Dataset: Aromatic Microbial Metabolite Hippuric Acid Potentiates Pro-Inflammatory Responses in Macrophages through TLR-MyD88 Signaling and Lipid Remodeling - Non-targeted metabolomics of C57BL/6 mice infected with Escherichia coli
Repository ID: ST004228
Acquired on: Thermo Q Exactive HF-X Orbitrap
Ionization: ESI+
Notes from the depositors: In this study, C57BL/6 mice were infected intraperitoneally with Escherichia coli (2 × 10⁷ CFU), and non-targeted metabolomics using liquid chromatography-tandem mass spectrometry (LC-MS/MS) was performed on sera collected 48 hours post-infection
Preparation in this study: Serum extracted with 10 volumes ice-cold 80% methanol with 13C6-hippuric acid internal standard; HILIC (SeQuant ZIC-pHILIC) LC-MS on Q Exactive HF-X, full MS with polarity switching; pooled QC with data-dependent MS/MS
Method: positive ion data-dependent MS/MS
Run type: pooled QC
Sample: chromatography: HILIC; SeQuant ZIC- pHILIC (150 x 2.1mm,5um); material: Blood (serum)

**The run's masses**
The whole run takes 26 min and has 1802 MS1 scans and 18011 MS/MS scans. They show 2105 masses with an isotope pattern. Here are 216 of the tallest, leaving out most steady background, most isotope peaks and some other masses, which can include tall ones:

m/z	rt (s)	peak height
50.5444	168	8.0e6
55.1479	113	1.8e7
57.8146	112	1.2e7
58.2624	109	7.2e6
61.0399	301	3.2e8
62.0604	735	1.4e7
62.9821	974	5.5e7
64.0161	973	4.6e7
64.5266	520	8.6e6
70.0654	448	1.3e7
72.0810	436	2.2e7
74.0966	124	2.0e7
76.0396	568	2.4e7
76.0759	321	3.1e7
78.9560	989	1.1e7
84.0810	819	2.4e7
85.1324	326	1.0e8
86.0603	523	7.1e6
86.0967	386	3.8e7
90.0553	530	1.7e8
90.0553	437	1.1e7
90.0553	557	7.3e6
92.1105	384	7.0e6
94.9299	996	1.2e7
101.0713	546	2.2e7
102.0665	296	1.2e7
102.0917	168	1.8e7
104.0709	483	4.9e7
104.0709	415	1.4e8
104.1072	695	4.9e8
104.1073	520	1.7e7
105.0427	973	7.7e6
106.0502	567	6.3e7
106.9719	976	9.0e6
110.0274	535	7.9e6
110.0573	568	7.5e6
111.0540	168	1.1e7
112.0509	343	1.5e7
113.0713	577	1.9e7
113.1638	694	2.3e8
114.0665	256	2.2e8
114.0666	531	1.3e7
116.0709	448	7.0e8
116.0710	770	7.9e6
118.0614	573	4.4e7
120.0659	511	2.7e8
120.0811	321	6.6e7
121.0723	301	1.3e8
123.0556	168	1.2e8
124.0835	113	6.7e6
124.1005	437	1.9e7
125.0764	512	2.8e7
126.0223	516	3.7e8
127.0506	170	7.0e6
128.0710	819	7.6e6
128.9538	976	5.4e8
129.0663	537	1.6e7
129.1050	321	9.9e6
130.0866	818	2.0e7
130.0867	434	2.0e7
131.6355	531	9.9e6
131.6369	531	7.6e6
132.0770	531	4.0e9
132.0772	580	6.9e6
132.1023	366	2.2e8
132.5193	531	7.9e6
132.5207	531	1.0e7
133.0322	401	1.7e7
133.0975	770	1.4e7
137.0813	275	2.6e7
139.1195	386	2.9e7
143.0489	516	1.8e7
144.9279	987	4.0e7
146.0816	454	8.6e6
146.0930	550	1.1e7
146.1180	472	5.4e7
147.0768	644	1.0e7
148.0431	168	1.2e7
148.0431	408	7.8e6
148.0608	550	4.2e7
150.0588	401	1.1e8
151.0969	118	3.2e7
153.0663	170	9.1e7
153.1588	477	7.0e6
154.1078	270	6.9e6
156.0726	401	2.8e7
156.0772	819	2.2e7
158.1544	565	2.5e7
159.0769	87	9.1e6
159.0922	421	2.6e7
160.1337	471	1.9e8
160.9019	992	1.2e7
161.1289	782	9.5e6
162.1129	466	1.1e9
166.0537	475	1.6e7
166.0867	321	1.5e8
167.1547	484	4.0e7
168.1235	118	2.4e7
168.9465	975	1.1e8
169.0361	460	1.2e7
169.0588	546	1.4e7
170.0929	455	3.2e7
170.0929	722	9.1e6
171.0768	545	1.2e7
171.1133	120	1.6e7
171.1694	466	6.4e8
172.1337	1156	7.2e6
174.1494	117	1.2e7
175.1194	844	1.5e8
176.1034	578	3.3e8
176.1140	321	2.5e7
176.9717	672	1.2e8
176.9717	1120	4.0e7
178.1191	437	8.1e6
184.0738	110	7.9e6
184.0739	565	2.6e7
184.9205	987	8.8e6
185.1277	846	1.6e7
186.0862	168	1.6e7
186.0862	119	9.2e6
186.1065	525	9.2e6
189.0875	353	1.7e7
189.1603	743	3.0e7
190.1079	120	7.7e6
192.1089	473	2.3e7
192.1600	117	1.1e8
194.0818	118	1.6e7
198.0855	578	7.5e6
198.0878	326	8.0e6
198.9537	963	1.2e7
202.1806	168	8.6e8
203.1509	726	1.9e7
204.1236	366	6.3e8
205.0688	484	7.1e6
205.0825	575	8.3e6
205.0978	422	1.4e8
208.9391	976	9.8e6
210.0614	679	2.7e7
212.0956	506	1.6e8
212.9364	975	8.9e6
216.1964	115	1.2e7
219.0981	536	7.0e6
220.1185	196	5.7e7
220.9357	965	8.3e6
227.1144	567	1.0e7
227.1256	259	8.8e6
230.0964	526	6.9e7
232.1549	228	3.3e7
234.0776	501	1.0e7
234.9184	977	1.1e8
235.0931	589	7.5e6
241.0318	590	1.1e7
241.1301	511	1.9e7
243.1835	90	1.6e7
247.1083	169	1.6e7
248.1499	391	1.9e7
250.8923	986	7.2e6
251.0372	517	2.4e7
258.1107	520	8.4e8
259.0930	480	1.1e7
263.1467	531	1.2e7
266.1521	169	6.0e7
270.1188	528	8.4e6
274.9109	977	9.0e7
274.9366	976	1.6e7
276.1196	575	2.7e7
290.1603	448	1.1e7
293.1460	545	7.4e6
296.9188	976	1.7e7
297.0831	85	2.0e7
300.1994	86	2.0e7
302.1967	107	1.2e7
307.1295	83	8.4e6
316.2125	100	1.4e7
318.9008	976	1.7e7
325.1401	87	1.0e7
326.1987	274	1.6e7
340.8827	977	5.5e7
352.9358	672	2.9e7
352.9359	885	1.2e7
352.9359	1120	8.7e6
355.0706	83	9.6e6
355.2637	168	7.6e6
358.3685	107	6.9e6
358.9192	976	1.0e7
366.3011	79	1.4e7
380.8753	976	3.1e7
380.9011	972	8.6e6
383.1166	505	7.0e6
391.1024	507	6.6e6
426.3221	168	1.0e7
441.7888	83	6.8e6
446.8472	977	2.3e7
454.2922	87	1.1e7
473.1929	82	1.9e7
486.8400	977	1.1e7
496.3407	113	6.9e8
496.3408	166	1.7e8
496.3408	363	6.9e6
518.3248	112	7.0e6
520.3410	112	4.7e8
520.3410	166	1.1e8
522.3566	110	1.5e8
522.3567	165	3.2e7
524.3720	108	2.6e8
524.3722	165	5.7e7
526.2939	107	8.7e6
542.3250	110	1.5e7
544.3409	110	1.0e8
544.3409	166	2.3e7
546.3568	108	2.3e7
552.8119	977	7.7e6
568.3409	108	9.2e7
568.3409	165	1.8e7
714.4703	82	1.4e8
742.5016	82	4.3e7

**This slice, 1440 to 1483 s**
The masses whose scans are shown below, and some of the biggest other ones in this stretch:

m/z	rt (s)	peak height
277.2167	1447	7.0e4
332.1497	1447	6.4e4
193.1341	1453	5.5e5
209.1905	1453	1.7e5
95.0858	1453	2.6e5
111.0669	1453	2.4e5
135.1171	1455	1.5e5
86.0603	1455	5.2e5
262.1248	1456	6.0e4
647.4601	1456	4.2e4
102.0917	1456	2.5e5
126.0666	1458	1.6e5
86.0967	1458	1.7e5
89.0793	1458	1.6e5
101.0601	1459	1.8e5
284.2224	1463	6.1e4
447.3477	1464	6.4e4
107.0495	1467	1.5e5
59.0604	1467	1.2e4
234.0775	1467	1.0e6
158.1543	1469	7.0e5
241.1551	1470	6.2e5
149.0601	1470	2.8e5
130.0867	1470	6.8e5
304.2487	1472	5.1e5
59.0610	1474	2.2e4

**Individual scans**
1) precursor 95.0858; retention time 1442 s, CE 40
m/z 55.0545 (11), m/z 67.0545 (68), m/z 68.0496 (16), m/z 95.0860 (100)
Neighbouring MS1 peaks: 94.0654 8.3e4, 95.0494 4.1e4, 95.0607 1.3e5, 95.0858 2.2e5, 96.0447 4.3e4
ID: Composition C7H11+; not identified further.
Fragment ions:
55.0545 C4H7+ (loss of C3H4)
67.0545 C5H7+ (loss of C2H4)
95.0860 precursor

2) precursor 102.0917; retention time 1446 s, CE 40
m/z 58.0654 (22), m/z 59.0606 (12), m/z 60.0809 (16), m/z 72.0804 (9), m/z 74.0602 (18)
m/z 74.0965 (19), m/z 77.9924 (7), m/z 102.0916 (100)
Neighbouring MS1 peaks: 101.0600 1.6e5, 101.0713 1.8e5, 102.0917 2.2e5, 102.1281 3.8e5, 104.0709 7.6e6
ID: Composition C5H12NO+; not identified further.
Fragment ions:
58.0654 C3H8N+ (loss of C2H4O)
60.0809 C3H10N+ (loss of C2H2O)
72.0804 C4H10N+ (loss of CH2O)
74.0602 C3H8NO+ (loss of C2H4)
74.0965 C4H12N+ (loss of CO)
102.0916 precursor

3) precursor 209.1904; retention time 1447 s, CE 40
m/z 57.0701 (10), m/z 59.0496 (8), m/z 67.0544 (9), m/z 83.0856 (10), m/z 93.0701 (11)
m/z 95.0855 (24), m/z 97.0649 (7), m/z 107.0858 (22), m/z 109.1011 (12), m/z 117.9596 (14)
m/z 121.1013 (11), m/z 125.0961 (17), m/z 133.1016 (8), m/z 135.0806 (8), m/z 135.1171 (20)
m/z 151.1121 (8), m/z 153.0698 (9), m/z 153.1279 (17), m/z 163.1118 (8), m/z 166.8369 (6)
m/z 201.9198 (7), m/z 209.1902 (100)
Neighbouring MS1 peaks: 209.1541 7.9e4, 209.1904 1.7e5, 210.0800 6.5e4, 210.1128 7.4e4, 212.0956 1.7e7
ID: C14H25O+; most likely C14H24O as [M+H]+. No structure assigned.
Fragment ions:
57.0701 C4H9+ (loss of C10H16O)
59.0496 C3H7O+ (loss of C11H18)
67.0544 C5H7+ (loss of C9H18O)
83.0856 C6H11+ (loss of C8H14O)
93.0701 C7H9+ (loss of C7H16O)
95.0855 C7H11+ (loss of C7H14O)
97.0649 C6H9O+ (loss of C8H16)
107.0858 C8H11+ (loss of C6H14O)
109.1011 C8H13+ (loss of C6H12O)
121.1013 C9H13+ (loss of C5H12O)
125.0961 C8H13O+ (loss of C6H12)
135.1171 C10H15+ (loss of C4H10O)
151.1121 C10H15O+ (loss of C4H10)
153.1279 C10H17O+ (loss of C4H8)
209.1902 precursor

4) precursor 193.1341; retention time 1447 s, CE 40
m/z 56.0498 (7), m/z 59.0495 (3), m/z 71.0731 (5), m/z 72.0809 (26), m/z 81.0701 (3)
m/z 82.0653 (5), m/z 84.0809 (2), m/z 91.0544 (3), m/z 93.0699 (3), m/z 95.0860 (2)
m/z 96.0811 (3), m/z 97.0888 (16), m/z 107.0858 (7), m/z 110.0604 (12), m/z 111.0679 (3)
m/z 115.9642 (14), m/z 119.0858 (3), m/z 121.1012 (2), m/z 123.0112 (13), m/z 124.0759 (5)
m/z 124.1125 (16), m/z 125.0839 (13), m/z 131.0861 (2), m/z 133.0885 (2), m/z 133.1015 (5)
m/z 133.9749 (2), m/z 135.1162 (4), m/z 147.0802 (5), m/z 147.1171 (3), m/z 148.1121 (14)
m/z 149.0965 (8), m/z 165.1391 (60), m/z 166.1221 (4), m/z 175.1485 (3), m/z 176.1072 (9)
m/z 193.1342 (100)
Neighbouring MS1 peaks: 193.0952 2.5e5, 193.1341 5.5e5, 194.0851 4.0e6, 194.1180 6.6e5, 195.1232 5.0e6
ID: Composition C11H17N2O+; not identified further.
Fragment ions:
56.0498 C3H6N+ (loss of C8H11NO)
59.0495 C3H7O+ (loss of C8H10N2)
72.0809 C4H10N+ (loss of C7H7NO)
81.0701 C6H9+ (loss of C5H8N2O)
82.0653 C5H8N+ (loss of C6H9NO)
91.0544 C7H7+ (loss of C4H10N2O)
93.0699 C7H9+ (loss of C4H8N2O)
96.0811 C6H10N+ (loss of C5H7NO)
107.0858 C8H11+ (loss of C3H6N2O)
110.0604 C6H8NO+ (loss of C5H9N)
119.0858 C9H11+ (loss of C2H6N2O)
121.1012 C9H13+ (loss of C2H4N2O)
124.0759 C7H10NO+ (loss of C4H7N)
124.1125 C8H14N+ (loss of C3H3NO)
131.0861 C10H11+ (loss of CH6N2O)
133.1015 C10H13+ (loss of CH4N2O)
147.0802 C10H11O+ (loss of CH6N2)
148.1121 C10H14N+ (loss of CH3NO)
149.0965 C10H13O+ (loss of CH4N2)
165.1391 C10H17N2+ (loss of CO)
176.1072 C11H14NO+ (loss of NH3)
193.1342 precursor

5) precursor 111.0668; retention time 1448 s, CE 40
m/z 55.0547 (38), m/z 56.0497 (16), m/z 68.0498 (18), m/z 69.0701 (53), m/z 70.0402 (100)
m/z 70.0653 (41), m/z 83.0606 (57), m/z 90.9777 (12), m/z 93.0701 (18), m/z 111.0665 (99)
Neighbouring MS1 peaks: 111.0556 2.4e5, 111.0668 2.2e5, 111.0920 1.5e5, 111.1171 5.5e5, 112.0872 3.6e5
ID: Composition C4H7N4+; not identified further. The spectrum may be mixed.

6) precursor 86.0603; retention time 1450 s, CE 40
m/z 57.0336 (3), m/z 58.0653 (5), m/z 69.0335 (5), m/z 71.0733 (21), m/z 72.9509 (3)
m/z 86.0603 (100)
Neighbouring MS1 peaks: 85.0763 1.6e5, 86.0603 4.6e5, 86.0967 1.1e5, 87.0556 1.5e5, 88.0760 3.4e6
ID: C4H8NO+; most likely C4H7NO as [M+H]+. No structure assigned.

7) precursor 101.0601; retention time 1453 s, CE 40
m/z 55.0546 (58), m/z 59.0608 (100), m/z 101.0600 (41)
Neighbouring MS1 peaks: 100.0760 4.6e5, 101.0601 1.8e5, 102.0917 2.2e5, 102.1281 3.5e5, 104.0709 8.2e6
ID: C5H9O2+; most likely C5H8O2 as [M+H]+. No structure assigned. The spectrum may be mixed.

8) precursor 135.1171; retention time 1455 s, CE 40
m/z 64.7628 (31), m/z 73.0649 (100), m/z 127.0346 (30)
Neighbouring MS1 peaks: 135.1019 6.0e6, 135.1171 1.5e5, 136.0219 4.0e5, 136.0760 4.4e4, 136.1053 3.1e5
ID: Composition C10H15+; not identified further. May be an in-source fragment. Some main peaks are unassigned, so the spectrum may be mixed. The spectrum may be mixed.

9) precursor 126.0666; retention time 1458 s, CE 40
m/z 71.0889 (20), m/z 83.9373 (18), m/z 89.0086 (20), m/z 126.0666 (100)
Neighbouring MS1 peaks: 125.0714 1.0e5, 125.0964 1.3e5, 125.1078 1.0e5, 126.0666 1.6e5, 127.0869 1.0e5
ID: Ion formula probably C5H8N3O+. The spectrum may be mixed.

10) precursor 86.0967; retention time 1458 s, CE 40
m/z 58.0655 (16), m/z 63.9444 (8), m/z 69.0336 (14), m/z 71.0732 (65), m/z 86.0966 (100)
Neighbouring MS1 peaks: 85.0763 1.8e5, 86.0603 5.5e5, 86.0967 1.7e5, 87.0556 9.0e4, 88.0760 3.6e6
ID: Composition C5H12N+; not identified further. Likely class: Organonitrogen compounds. The spectrum may be mixed.
Ranked candidates for C5H12N [M]+:
28% n,n,n-trimethylethenaminium, C=C[N+](C)(C)C
5% 1,1-dimethylazetidin-1-ium, C[N+]1(C)CCC1
67% other
Fragment ions:
58.0655 C3H8N+ (loss of C2H4)
86.0966 precursor

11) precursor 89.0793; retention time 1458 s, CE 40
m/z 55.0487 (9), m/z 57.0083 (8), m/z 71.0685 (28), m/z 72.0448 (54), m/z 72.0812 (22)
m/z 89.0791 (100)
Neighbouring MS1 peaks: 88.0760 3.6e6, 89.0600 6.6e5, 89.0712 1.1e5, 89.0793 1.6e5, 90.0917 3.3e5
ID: Losses from the precursor: H2O to 71.0685. The spectrum may be mixed.

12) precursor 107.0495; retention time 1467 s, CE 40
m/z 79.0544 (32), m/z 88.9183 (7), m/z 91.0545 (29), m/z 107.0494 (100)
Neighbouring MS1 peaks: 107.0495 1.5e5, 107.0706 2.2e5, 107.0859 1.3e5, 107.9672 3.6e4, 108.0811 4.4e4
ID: Composition C7H7O+; not identified further. The spectrum may be mixed.

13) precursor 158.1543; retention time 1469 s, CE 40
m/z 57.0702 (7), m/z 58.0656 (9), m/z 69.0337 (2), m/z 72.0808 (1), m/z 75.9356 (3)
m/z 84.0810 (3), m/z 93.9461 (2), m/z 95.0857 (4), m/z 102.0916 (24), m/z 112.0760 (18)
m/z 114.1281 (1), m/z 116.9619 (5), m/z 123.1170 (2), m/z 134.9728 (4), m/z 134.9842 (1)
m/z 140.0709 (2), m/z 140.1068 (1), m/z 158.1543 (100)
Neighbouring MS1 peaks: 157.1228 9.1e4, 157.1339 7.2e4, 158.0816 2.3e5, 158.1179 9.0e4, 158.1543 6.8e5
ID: C9H20NO+; most likely C9H19NO as [M+H]+. No structure assigned.
Fragment ions:
57.0702 C4H9+ (loss of C5H11NO)
58.0656 C3H8N+ (loss of C6H12O)
69.0337 C4H5O+
72.0808 C4H10N+ (loss of C5H10O)
84.0810 C5H10N+ (loss of C4H10O)
95.0857 C7H11+
102.0916 C5H12NO+ (loss of C4H8)
114.1281 C7H16N+ (loss of C2H4O)
123.1170 C9H15+ (loss of H2O + NH3)
158.1543 precursor

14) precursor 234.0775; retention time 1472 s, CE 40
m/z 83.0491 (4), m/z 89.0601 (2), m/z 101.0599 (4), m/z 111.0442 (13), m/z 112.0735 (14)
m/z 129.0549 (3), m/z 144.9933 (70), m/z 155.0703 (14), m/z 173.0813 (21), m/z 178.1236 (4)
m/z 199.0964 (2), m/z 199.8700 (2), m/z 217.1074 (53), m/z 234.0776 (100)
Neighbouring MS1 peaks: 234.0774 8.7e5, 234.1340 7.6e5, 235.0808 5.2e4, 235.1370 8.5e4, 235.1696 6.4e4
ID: C7H17NNaO4S+; most likely C7H17NO4S as [M+Na]+. No structure assigned. Likely class: Organic sulfonic acids and derivatives.
Ranked candidates for C7H17NO4S [M+Na]+:
35% C[N+](C)(CCO)CCCS(=O)(=O)[O-]
65% other
Fragment ions:
83.0491 C5H7O+
101.0599 C5H9O2+
111.0442 C6H7O2+
112.0735 C4H11NNaO+ (loss of C3H6O3S)
129.0549 C6H9O3+
144.9933 C3H6NaO3S+ (loss of C4H11NO)
234.0776 precursor

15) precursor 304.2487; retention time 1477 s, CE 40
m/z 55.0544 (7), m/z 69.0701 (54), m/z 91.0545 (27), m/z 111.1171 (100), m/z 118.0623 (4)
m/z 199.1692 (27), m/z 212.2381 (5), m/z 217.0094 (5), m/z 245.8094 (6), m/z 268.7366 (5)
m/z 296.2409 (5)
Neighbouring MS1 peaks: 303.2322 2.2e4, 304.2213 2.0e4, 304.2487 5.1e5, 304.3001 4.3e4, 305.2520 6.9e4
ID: [M+NH4]+ of C16H30O4; probably 2,2,4-Trimethyl-1,3-pentadienol diisobutyrate, CC(C)C(=O)OCC(C)(C)C(OC(=O)C(C)C)C(C)C or a near isomer. Likely class: Carboxylic acids and derivatives.
Ranked candidates for C16H30O4 [M+NH4]+:
44% 2,2,4-Trimethyl-1,3-pentadienol diisobutyrate, CC(C)C(=O)OCC(C)(C)C(OC(=O)C(C)C)C(C)C
56% other
Fragment ions:
55.0544 C4H7+
69.0701 C5H9+
91.0545 C7H7+
111.1171 C8H15+ (loss of C8H19NO4)
199.1692 C12H23O2+ (loss of C4H11NO2)
212.2381 C14H30N+ (loss of C2H4O4)

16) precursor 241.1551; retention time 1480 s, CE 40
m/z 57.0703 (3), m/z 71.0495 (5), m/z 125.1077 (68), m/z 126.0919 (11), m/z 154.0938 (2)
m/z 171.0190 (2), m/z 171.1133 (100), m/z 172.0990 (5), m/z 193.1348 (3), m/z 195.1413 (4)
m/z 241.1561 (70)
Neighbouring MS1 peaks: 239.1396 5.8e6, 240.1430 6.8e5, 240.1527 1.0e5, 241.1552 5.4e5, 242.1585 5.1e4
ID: Composition C12H21N2O3+; not identified further. Likely class: Carboxylic acids and derivatives.
Fragment ions:
71.0495 C4H7O+ (loss of C8H14N2O2)
125.1077 C7H13N2+ (loss of C5H8O3)
126.0919 C7H12NO+ (loss of C5H9NO2)
171.1133 C8H15N2O2+ (loss of C4H6O)
241.1561 precursor

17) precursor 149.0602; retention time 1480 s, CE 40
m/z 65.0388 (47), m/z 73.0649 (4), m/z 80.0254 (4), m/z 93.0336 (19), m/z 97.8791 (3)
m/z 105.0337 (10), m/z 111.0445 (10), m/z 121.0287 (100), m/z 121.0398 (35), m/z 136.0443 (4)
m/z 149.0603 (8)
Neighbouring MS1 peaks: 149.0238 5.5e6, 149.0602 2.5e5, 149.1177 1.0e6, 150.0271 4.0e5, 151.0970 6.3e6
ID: Composition C9H9O2+; not identified further.
Ranked candidates for C9H10O3 [M+H-H2O]+:
11% Ethyl salicylate, CCOC(=O)c1ccccc1O
3% 2-Ethoxybenzoic acid, CCOc1ccccc1C(=O)O
86% other
Fragment ions:
65.0388 C5H5+ (loss of C4H4O2)
93.0336 C6H5O+ (loss of C3H4O)
105.0337 C7H5O+ (loss of C2H4O)
111.0445 C6H7O2+ (loss of C3H2)
121.0287 C7H5O2+ (loss of C2H4)
149.0603 precursor

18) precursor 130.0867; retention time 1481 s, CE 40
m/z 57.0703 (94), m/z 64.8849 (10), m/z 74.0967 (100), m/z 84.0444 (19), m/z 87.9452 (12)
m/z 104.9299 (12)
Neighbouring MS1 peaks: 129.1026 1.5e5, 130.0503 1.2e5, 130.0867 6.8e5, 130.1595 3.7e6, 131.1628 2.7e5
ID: C6H12NO2+; most likely C6H11NO2 as [M+H]+. No structure assigned.
Ranked candidates for C6H11NO2 [M+H]+:
37% Pipecolic acid, O=C(O)C1CCCCN1
4% N-(2-methylpropyl)-2-oxoacetamide, CC(C)CNC(=O)C=O
59% other
Fragment ions:
57.0703 C4H9+ (loss of C2H3NO2)
74.0967 C4H12N+ (loss of C2O2)
84.0444 C4H6NO+ (loss of C2H6O)

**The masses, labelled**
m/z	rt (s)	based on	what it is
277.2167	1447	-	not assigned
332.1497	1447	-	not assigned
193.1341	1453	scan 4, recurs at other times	C11H17N2O+ (perhaps background, or a peak's tail)
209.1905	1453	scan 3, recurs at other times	probably C14H24O [M+H]+ (perhaps background, or a peak's tail)
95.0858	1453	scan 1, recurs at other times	C7H11+ (perhaps background, or a peak's tail)
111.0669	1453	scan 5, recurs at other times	probably C4H7N4+ (the spectrum may be mixed) (perhaps background, or a peak's tail)
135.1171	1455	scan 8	probably C10H15+ (the spectrum may be mixed)
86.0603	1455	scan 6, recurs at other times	probably C4H7NO [M+H]+ (perhaps background, or a peak's tail)
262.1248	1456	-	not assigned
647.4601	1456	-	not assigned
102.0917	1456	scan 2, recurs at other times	C5H12NO+ (perhaps background, or a peak's tail)
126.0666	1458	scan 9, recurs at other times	tentatively C5H8N3O+ (the spectrum may be mixed) (perhaps background, or a peak's tail)
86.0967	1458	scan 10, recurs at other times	C5H12N+ (the spectrum may be mixed) (perhaps background, or a peak's tail)
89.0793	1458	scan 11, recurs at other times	not assigned (perhaps background, or a peak's tail)
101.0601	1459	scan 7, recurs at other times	probably C5H8O2 [M+H]+ (the spectrum may be mixed) (perhaps background, or a peak's tail)
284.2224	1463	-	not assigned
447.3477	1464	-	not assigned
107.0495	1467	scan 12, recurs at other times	probably C7H7O+ (the spectrum may be mixed) (perhaps background, or a peak's tail)
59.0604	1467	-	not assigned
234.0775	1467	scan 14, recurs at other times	probably C7H17NO4S [M+Na]+ (perhaps background, or a peak's tail)
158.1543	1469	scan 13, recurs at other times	probably C9H19NO [M+H]+ (perhaps background, or a peak's tail)
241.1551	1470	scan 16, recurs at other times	C12H21N2O3+ (perhaps background, or a peak's tail)
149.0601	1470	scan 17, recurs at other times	C9H9O2+ (perhaps background, or a peak's tail)
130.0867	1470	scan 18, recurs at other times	probably C6H11NO2 [M+H]+ (perhaps background, or a peak's tail)
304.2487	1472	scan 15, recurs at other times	likely 2,2,4-Trimethyl-1,3-pentadienol diisobutyrate or an isomer, C16H30O4 [M+NH4]+, usually a lab contaminant (perhaps background, or a peak's tail)
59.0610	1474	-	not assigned